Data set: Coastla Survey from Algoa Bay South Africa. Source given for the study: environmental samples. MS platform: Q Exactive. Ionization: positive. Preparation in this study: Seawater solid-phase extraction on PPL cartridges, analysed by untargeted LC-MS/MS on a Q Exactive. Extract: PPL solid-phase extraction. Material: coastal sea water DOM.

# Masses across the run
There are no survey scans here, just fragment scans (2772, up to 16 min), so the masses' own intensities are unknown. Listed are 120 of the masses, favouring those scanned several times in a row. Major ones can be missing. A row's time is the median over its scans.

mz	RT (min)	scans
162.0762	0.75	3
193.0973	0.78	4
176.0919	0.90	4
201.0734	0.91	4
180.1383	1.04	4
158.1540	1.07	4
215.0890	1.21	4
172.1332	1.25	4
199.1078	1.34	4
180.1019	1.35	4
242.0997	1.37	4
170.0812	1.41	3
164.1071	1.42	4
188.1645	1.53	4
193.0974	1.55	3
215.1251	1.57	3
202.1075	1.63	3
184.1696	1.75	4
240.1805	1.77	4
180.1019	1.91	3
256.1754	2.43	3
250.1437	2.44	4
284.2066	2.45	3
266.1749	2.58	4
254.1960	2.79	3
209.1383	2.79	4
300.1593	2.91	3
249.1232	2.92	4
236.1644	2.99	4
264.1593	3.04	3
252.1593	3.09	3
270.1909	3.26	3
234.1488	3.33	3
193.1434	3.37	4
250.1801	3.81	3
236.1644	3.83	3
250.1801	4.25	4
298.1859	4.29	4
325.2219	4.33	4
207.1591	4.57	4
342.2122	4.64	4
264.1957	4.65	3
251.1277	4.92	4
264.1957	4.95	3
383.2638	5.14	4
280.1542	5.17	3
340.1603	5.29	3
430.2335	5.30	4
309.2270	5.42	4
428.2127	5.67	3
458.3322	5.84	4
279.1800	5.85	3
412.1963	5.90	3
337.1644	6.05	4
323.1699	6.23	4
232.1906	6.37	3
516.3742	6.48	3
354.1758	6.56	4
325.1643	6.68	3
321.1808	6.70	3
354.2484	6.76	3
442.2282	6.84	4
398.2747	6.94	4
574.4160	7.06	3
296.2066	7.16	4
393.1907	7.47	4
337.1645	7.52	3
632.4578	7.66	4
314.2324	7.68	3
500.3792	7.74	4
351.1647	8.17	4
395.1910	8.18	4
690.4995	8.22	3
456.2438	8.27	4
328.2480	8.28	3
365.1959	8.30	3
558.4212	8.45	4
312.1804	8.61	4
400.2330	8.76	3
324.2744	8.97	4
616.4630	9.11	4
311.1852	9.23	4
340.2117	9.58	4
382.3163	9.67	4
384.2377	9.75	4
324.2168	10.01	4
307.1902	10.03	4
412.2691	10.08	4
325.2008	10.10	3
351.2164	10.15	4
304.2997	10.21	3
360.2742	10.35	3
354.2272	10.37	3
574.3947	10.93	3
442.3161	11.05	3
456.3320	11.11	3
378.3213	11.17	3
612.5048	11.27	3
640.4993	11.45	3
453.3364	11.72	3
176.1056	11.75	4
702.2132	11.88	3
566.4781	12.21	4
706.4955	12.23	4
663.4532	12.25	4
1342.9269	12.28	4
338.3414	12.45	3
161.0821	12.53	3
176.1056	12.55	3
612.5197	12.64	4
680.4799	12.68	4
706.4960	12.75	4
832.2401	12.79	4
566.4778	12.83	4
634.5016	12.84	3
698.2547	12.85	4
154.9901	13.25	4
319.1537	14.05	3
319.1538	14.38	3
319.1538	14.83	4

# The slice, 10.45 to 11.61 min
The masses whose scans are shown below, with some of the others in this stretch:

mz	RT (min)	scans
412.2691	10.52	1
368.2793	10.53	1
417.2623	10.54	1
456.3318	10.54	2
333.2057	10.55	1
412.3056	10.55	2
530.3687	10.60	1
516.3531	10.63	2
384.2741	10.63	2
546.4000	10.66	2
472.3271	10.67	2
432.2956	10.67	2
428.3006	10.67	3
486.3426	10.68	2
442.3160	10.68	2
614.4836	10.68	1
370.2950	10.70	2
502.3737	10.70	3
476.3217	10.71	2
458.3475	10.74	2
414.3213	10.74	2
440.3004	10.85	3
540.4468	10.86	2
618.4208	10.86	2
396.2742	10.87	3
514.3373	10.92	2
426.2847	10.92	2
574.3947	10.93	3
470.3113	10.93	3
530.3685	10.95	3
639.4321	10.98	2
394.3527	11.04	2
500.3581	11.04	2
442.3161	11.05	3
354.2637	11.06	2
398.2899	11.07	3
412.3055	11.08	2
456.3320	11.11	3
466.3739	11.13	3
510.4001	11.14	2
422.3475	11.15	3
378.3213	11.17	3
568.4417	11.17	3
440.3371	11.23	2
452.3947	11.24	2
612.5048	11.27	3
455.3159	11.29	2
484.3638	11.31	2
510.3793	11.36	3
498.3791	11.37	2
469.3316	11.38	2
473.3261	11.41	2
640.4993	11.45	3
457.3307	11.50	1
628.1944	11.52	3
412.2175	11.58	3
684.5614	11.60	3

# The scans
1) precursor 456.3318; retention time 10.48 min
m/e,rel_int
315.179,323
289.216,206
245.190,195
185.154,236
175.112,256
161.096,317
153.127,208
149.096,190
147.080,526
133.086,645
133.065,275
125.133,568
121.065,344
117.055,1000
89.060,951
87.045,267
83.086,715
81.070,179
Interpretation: Ion C25H46NO6+, likely [M+NH4]+ of C25H42O6; structure open.
Annotated peaks:
245.190 = C17H25O+
185.154 = C11H21O2+
175.112 = C12H15O+
161.096 = C11H13O+
153.127 = C10H17O+
149.096 = C10H13O+
147.080 = C10H11O+
133.065 = C9H9O+
125.133 = C9H17+
121.065 = C8H9O+
117.055 = C5H9O3+
87.045 = C4H7O2+
83.086 = C6H11+
81.070 = C6H9+

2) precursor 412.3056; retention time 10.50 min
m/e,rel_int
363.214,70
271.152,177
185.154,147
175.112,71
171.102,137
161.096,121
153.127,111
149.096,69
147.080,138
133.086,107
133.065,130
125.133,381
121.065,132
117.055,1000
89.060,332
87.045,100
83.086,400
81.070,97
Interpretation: Ion C23H42NO5+, likely [M+NH4]+ of C23H38O5; structure open.
Annotated peaks:
185.154 = C11H21O2+
175.112 = C12H15O+
171.102 = C9H15O3+
161.096 = C11H13O+
153.127 = C10H17O+
149.096 = C10H13O+
147.080 = C10H11O+
133.065 = C9H9O+
125.133 = C9H17+
121.065 = C8H9O+
117.055 = C5H9O3+
87.045 = C4H7O2+
83.086 = C6H11+
81.070 = C6H9+

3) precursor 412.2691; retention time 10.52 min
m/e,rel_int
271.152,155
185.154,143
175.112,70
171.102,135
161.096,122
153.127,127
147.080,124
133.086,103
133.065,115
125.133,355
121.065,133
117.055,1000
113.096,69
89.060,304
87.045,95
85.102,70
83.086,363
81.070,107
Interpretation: Ion C22H38NO6+, likely [M+NH4]+ of C22H34O6; structure open. Class: Benzene and substituted derivatives.
Annotated peaks:
185.154 = C11H21O2+
175.112 = C12H15O+
171.102 = C9H15O3+
161.096 = C11H13O+
153.127 = C10H17O+
147.080 = C10H11O+
133.065 = C9H9O+
125.133 = C9H17+
121.065 = C8H9O+
117.055 = C5H9O3+
113.096 = C7H13O+
87.045 = C4H7O2+
85.102 = C6H13+
83.086 = C6H11+
81.070 = C6H9+

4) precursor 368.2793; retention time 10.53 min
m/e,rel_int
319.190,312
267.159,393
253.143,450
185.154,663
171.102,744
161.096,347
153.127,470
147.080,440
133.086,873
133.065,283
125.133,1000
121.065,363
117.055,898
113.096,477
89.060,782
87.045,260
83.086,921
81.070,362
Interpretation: Ion C21H38NO4+, likely [M+NH4]+ of C21H34O4; structure open.
Annotated peaks:
267.159 = C15H23O4+
253.143 = C14H21O4+
185.154 = C11H21O2+
171.102 = C9H15O3+
161.096 = C11H13O+
153.127 = C10H17O+
147.080 = C10H11O+
133.065 = C9H9O+
125.133 = C9H17+
121.065 = C8H9O+
117.055 = C5H9O3+
113.096 = C7H13O+
87.045 = C4H7O2+
83.086 = C6H11+
81.070 = C6H9+

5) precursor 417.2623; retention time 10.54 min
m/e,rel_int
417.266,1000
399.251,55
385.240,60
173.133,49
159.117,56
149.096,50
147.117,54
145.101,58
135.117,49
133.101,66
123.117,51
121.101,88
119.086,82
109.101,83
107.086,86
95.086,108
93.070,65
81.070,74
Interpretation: Comes out with scan 2, and together they fit one molecule, C23H38O5, as [M+NH4]+ there and [M+Na]+ here. From this scan alone: Level 3: related to the [M+H]+ ion of Gamabufotalin, CC12CCC(O)CC1CCC1C2C(O)CC2(C)C(c3ccc(=O)oc3)CCC12O, with +CH2 (+14.0157 Da). Ion C25H37O5+, neutral C25H36O5. The scaffold is a hypothesis.
Annotated peaks:
417.266 = precursor
173.133 = C13H17+
159.117 = C12H15+
147.117 = C11H15+
135.117 = C10H15+
123.117 = C9H15+
119.086 = C9H11+
109.101 = C8H13+
107.086 = C8H11+
95.086 = C7H11+
93.070 = C7H9+
81.070 = C6H9+

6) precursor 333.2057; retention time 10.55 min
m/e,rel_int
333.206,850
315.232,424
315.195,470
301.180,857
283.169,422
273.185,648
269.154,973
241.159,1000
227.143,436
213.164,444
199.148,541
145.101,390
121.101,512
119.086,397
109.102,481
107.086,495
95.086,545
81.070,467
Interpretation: Ion formula C20H29O4+; adduct and structure open.
Annotated peaks:
333.206 = precursor
315.195 = C20H27O3+
301.180 = C19H25O3+
283.169 = C19H23O2+
273.185 = C18H25O2+
269.154 = C18H21O2+
241.159 = C17H21O+
227.143 = C16H19O+
213.164 = C16H21+
199.148 = C15H19+
119.086 = C9H11+
109.102 = C8H13+
107.086 = C8H11+
95.086 = C7H11+
81.070 = C6H9+

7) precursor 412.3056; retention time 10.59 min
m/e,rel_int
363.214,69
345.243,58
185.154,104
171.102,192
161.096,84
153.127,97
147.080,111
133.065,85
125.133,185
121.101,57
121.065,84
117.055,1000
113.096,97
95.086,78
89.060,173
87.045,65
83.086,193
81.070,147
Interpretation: Ion C23H42NO5+, likely [M+NH4]+ of C23H38O5; structure open.
Annotated peaks:
345.243 = C22H33O3+
185.154 = C11H21O2+
171.102 = C9H15O3+
161.096 = C11H13O+
153.127 = C10H17O+
147.080 = C10H11O+
133.065 = C9H9O+
125.133 = C9H17+
121.065 = C8H9O+
117.055 = C5H9O3+
113.096 = C7H13O+
95.086 = C7H11+
87.045 = C4H7O2+
83.086 = C6H11+
81.070 = C6H9+

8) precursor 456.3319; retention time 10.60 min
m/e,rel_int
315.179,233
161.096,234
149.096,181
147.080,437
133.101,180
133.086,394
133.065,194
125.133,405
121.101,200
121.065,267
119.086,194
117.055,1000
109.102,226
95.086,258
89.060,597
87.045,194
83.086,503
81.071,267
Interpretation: Ion C25H46NO6+, likely [M+NH4]+ of C25H42O6; structure open.
Annotated peaks:
161.096 = C11H13O+
149.096 = C10H13O+
147.080 = C10H11O+
133.065 = C9H9O+
125.133 = C9H17+
121.065 = C8H9O+
119.086 = C9H11+
117.055 = C5H9O3+
109.102 = C8H13+
95.086 = C7H11+
87.045 = C4H7O2+
83.086 = C6H11+
81.071 = C6H9+

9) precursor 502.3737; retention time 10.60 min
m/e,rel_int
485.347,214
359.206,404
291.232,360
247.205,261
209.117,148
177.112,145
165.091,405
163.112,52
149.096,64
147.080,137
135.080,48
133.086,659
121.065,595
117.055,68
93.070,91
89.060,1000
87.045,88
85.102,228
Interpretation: Ion formula C27H52NO7+; adduct and structure open.
Annotated peaks:
485.347 = C27H49O7+
359.206 = C18H31O7+
247.205 = C17H27O+
209.117 = C12H17O3+
165.091 = C10H13O2+
163.112 = C11H15O+
149.096 = C10H13O+
147.080 = C10H11O+
121.065 = C8H9O+
117.055 = C5H9O3+
93.070 = C7H9+
87.045 = C4H7O2+
85.102 = C6H13+

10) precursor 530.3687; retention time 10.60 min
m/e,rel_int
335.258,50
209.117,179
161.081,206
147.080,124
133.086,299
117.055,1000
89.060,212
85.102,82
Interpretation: Ion C28H52NO8+, likely [M+NH4]+ of C28H48O8; structure open.
Annotated peaks:
335.258 = C21H35O3+
209.117 = C12H17O3+
161.081 = C7H13O4+
147.080 = C10H11O+
117.055 = C5H9O3+
85.102 = C6H13+
Chance of each structure for C28H48O8 [M+NH4]+:
CCCCCCCCCc1ccc(OCCOCCOCCOCCOCCOCC(=O)OC)cc1 (0.10)
CCCCCCCCCc1ccc(OCCOCCOCCOCCOCCOCCC(=O)O)cc1 (0.04)
not listed (0.86)

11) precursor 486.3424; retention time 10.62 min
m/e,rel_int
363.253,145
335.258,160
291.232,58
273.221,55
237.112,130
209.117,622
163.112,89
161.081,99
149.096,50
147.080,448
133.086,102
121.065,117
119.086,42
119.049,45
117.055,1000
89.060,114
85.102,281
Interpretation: Ion C26H48NO7+, likely [M+NH4]+ of C26H44O7; structure open.
Annotated peaks:
335.258 = C21H35O3+
291.232 = C19H31O2+
237.112 = C13H17O4+
209.117 = C12H17O3+
163.112 = C11H15O+
161.081 = C7H13O4+
149.096 = C10H13O+
147.080 = C10H11O+
121.065 = C8H9O+
119.086 = C9H11+
119.049 = C8H7O+
117.055 = C5H9O3+
85.102 = C6H13+

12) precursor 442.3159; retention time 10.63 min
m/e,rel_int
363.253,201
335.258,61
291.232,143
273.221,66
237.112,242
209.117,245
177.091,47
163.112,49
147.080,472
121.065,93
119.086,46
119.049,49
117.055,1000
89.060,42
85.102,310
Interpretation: Ion C24H44NO6+, likely [M+NH4]+ of C24H40O6; structure open.
Annotated peaks:
363.253 = C22H35O4+
335.258 = C21H35O3+
291.232 = C19H31O2+
237.112 = C13H17O4+
209.117 = C12H17O3+
177.091 = C11H13O2+
163.112 = C11H15O+
147.080 = C10H11O+
121.065 = C8H9O+
119.086 = C9H11+
119.049 = C8H7O+
117.055 = C5H9O3+
85.102 = C6H13+

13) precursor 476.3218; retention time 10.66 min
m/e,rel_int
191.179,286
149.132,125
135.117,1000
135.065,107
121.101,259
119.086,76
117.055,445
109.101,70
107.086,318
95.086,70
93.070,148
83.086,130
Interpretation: Ion C24H46NO8+, likely [M+NH4]+ of C24H42O8; structure open.
Annotated peaks:
191.179 = C14H23+
149.132 = C11H17+
135.117 = C10H15+
119.086 = C9H11+
117.055 = C5H9O3+
109.101 = C8H13+
107.086 = C8H11+
95.086 = C7H11+
93.070 = C7H9+
83.086 = C6H11+

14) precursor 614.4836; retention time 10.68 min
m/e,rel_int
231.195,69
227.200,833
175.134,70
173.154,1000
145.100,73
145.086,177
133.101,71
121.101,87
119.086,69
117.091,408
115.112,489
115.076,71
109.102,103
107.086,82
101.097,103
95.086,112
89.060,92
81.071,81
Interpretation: Ion C31H68NO10+, likely [M+NH4]+ of C31H64O10; structure open. Class: Organooxygen compounds.
Annotated peaks:
231.195 = C13H27O3+
227.200 = C14H27O2+
175.134 = C9H19O3+
173.154 = C10H21O2+
119.086 = C9H11+
117.091 = C6H13O2+
115.112 = C7H15O+
115.076 = C6H11O2+
109.102 = C8H13+
107.086 = C8H11+
101.097 = C6H13O+
95.086 = C7H11+
89.060 = C4H9O2+
81.071 = C6H9+
Chance of each structure for C31H64O10 [M+NH4]+:
CCCCOCC(C)OCC(C)OCC(C)OCC(C)OCC(C)OCC(C)OCC(C)OCC(C)OCC(C)O (0.43)
CCCCOC(C)COC(C)COC(C)COC(C)COC(C)COC(C)COC(C)COC(C)COC(C)CO (0.14)
not listed (0.43)

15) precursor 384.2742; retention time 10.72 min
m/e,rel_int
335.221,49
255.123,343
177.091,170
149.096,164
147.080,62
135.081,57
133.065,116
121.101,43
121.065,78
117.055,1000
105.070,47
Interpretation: Ion C21H38NO5+, likely [M+NH4]+ of C21H34O5; structure open. Class: Benzene and substituted derivatives.
Annotated peaks:
255.123 = C13H19O5+
177.091 = C11H13O2+
149.096 = C10H13O+
147.080 = C10H11O+
133.065 = C9H9O+
121.065 = C8H9O+
117.055 = C5H9O3+
105.070 = C8H9+
Chance of each structure for C21H34O5 [M+NH4]+:
COC(=O)COCCOCCOc1ccc(C(C)(C)CC(C)(C)C)cc1 (in silico) (0.17)
not listed (0.83)

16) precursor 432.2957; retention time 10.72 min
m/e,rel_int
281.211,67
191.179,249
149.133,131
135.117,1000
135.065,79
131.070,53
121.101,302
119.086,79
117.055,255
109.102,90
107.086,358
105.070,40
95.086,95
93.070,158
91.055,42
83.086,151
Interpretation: Ion C22H42NO7+, likely [M+NH4]+ of C22H38O7; structure open.
Annotated peaks:
281.211 = C17H29O3+
191.179 = C14H23+
149.133 = C11H17+
135.117 = C10H15+
131.070 = C6H11O3+
119.086 = C9H11+
117.055 = C5H9O3+
109.102 = C8H13+
107.086 = C8H11+
105.070 = C8H9+
95.086 = C7H11+
93.070 = C7H9+
91.055 = C7H7+
83.086 = C6H11+

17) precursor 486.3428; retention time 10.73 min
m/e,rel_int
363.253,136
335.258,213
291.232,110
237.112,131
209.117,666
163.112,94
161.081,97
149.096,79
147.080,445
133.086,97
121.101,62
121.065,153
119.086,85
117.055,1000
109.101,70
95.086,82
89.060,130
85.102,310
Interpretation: Ion C26H48NO7+, likely [M+NH4]+ of C26H44O7; structure open.
Annotated peaks:
335.258 = C21H35O3+
291.232 = C19H31O2+
237.112 = C13H17O4+
209.117 = C12H17O3+
163.112 = C11H15O+
161.081 = C7H13O4+
149.096 = C10H13O+
147.080 = C10H11O+
121.065 = C8H9O+
119.086 = C9H11+
117.055 = C5H9O3+
109.101 = C8H13+
95.086 = C7H11+
85.102 = C6H13+

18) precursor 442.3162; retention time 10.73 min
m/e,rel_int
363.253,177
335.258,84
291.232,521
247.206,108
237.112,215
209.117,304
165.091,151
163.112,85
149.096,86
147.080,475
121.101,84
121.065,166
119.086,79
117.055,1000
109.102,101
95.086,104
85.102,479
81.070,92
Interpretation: Ion C24H44NO6+, likely [M+NH4]+ of C24H40O6; structure open.
Annotated peaks:
363.253 = C22H35O4+
335.258 = C21H35O3+
291.232 = C19H31O2+
247.206 = C17H27O+
237.112 = C13H17O4+
209.117 = C12H17O3+
165.091 = C10H13O2+
163.112 = C11H15O+
149.096 = C10H13O+
147.080 = C10H11O+
121.065 = C8H9O+
119.086 = C9H11+
117.055 = C5H9O3+
109.102 = C8H13+
95.086 = C7H11+
85.102 = C6H13+
81.070 = C6H9+

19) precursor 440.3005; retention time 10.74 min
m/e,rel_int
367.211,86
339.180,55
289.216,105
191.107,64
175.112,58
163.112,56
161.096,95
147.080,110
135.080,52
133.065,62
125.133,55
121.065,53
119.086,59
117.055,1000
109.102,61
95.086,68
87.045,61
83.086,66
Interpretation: Ion C24H42NO6+, likely [M+NH4]+ of C24H38O6; structure open.
Annotated peaks:
367.211 = C20H31O6+
339.180 = C18H27O6+
289.216 = C19H29O2+
191.107 = C12H15O2+
175.112 = C12H15O+
163.112 = C11H15O+
161.096 = C11H13O+
147.080 = C10H11O+
133.065 = C9H9O+
125.133 = C9H17+
121.065 = C8H9O+
119.086 = C9H11+
117.055 = C5H9O3+
109.102 = C8H13+
95.086 = C7H11+
87.045 = C4H7O2+
83.086 = C6H11+

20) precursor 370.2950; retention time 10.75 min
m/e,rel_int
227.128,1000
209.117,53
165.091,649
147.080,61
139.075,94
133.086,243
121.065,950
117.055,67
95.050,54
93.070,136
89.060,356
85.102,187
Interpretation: Ion C21H40NO4+, likely [M+NH4]+ of C21H36O4; structure open. Class: Phenol ethers.
Annotated peaks:
227.128 = C12H19O4+
165.091 = C10H13O2+
147.080 = C10H11O+
139.075 = C8H11O2+
121.065 = C8H9O+
117.055 = C5H9O3+
95.050 = C6H7O+
93.070 = C7H9+
85.102 = C6H13+
Chance of each structure for C21H36O4 [M+NH4]+:
CCCCCCC(C)(C)c1ccc(OCCOCCOCCO)cc1 (0.29)
not listed (0.71)

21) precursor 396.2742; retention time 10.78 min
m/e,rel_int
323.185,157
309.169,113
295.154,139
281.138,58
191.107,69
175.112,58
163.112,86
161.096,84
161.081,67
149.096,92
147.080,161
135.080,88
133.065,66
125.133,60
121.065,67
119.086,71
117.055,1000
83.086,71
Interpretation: Ion C22H38NO5+, likely [M+NH4]+ of C22H34O5; structure open.
Annotated peaks:
323.185 = C18H27O5+
309.169 = C17H25O5+
295.154 = C16H23O5+
281.138 = C15H21O5+
191.107 = C12H15O2+
175.112 = C12H15O+
163.112 = C11H15O+
161.096 = C11H13O+
161.081 = C7H13O4+
149.096 = C10H13O+
147.080 = C10H11O+
133.065 = C9H9O+
125.133 = C9H17+
121.065 = C8H9O+
119.086 = C9H11+
117.055 = C5H9O3+
83.086 = C6H11+

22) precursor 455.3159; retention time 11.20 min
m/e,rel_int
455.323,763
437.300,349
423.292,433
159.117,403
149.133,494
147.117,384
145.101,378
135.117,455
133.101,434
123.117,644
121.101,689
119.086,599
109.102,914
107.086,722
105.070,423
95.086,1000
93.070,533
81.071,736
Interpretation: Fragments with one fitting formula: 159.117 C12H15+, 149.133 C11H17+, 147.117 C11H15+, 135.117 C10H15+, 123.117 C9H15+, 119.086 C9H11+, 109.102 C8H13+, 107.086 C8H11+, 105.070 C8H9+, 95.086 C7H11+, 93.070 C7H9+.

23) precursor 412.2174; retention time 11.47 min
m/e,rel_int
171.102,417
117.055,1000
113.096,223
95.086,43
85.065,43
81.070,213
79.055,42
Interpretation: Ion C17H34NO10+, likely [M+NH4]+ of C17H30O10; structure open.
Annotated peaks:
171.102 = C9H15O3+
117.055 = C5H9O3+
113.096 = C7H13O+
95.086 = C7H11+
85.065 = C5H9O+
81.070 = C6H9+
79.055 = C6H7+

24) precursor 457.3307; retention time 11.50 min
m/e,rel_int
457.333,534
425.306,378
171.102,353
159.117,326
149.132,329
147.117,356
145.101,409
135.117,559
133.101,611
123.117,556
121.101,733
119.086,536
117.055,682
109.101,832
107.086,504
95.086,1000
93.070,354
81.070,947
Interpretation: Ion formula C29H45O4+; adduct and structure open. A better scan would help confirm this.
Annotated peaks:
457.333 = precursor
425.306 = C28H41O3+
171.102 = C9H15O3+
159.117 = C12H15+
149.132 = C11H17+
147.117 = C11H15+
135.117 = C10H15+
123.117 = C9H15+
119.086 = C9H11+
117.055 = C5H9O3+
109.101 = C8H13+
107.086 = C8H11+
95.086 = C7H11+
93.070 = C7H9+
81.070 = C6H9+

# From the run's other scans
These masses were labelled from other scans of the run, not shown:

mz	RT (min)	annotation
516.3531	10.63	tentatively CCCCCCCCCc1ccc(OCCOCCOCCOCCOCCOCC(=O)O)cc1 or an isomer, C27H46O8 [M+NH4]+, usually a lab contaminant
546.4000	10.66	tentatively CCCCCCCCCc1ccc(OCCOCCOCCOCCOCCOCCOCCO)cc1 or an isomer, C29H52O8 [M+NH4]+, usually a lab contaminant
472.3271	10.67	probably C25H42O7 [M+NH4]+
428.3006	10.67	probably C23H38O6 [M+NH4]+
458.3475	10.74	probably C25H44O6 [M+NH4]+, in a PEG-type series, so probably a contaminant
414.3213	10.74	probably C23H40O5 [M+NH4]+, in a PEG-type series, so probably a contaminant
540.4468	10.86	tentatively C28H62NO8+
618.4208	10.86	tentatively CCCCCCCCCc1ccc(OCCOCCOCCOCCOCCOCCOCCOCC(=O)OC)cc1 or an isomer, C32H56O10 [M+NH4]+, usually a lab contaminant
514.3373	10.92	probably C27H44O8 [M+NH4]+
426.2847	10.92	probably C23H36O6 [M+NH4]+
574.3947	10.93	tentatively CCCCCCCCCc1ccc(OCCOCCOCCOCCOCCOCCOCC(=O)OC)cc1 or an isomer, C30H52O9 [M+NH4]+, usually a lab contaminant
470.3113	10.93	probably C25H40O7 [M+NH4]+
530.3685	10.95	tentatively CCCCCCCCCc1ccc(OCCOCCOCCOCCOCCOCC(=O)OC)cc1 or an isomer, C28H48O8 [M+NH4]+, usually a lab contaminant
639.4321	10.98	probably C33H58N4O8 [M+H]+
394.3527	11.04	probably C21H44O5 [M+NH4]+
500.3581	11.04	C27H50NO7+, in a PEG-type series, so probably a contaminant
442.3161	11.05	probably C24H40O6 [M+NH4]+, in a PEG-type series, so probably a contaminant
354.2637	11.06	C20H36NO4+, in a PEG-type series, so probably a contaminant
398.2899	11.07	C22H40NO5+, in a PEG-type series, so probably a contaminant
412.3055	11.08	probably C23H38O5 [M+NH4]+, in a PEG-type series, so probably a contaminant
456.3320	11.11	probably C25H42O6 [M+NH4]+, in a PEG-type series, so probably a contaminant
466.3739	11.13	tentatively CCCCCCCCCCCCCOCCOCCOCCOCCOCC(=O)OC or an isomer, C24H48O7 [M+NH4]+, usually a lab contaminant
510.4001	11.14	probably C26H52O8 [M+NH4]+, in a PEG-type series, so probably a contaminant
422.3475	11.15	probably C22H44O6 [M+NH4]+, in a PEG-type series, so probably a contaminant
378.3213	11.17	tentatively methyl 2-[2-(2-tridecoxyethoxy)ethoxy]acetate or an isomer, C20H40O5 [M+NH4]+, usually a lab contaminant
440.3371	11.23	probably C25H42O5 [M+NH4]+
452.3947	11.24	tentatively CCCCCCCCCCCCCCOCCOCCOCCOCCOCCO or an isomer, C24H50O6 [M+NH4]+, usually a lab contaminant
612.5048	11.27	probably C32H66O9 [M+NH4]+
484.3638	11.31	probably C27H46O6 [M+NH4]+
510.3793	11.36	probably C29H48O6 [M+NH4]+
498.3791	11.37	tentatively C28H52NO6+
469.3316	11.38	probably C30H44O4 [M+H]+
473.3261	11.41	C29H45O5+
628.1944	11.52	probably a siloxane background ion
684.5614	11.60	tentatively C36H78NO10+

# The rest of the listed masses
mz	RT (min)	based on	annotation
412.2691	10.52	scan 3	probably C22H34O6 [M+NH4]+
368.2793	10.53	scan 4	probably C21H34O4 [M+NH4]+, in a PEG-type series, so probably a contaminant
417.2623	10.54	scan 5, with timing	probably C25H36O5 [M+H]+, though it may just be [M+Na]+ of the molecule that gives 412.3056 (C23H38O5)
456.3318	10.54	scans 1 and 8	probably C25H42O6 [M+NH4]+, in a PEG-type series, so probably a contaminant
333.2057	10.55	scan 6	C20H29O4+
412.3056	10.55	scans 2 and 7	probably C23H38O5 [M+NH4]+, in a PEG-type series, so probably a contaminant
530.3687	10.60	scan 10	probably C28H48O8 [M+NH4]+, in a PEG-type series, so probably a contaminant
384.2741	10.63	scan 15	probably C21H34O5 [M+NH4]+
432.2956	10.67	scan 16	probably C22H38O7 [M+NH4]+
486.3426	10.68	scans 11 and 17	probably C26H44O7 [M+NH4]+, in a PEG-type series, so probably a contaminant
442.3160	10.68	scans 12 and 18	probably C24H40O6 [M+NH4]+, in a PEG-type series, so probably a contaminant
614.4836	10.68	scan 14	probably C31H64O10 [M+NH4]+
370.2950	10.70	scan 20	probably C21H36O4 [M+NH4]+, in a PEG-type series, so probably a contaminant
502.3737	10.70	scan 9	C27H52NO7+, in a PEG-type series, so probably a contaminant
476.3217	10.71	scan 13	probably C24H42O8 [M+NH4]+
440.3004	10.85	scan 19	probably C24H38O6 [M+NH4]+, in a PEG-type series, so probably a contaminant
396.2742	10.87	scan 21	probably C22H34O5 [M+NH4]+, in a PEG-type series, so probably a contaminant
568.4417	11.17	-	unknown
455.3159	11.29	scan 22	unknown
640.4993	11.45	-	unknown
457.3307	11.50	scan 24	probably C29H45O4+
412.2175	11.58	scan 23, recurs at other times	probably C17H30O10 [M+NH4]+ (perhaps background, or a peak's tail)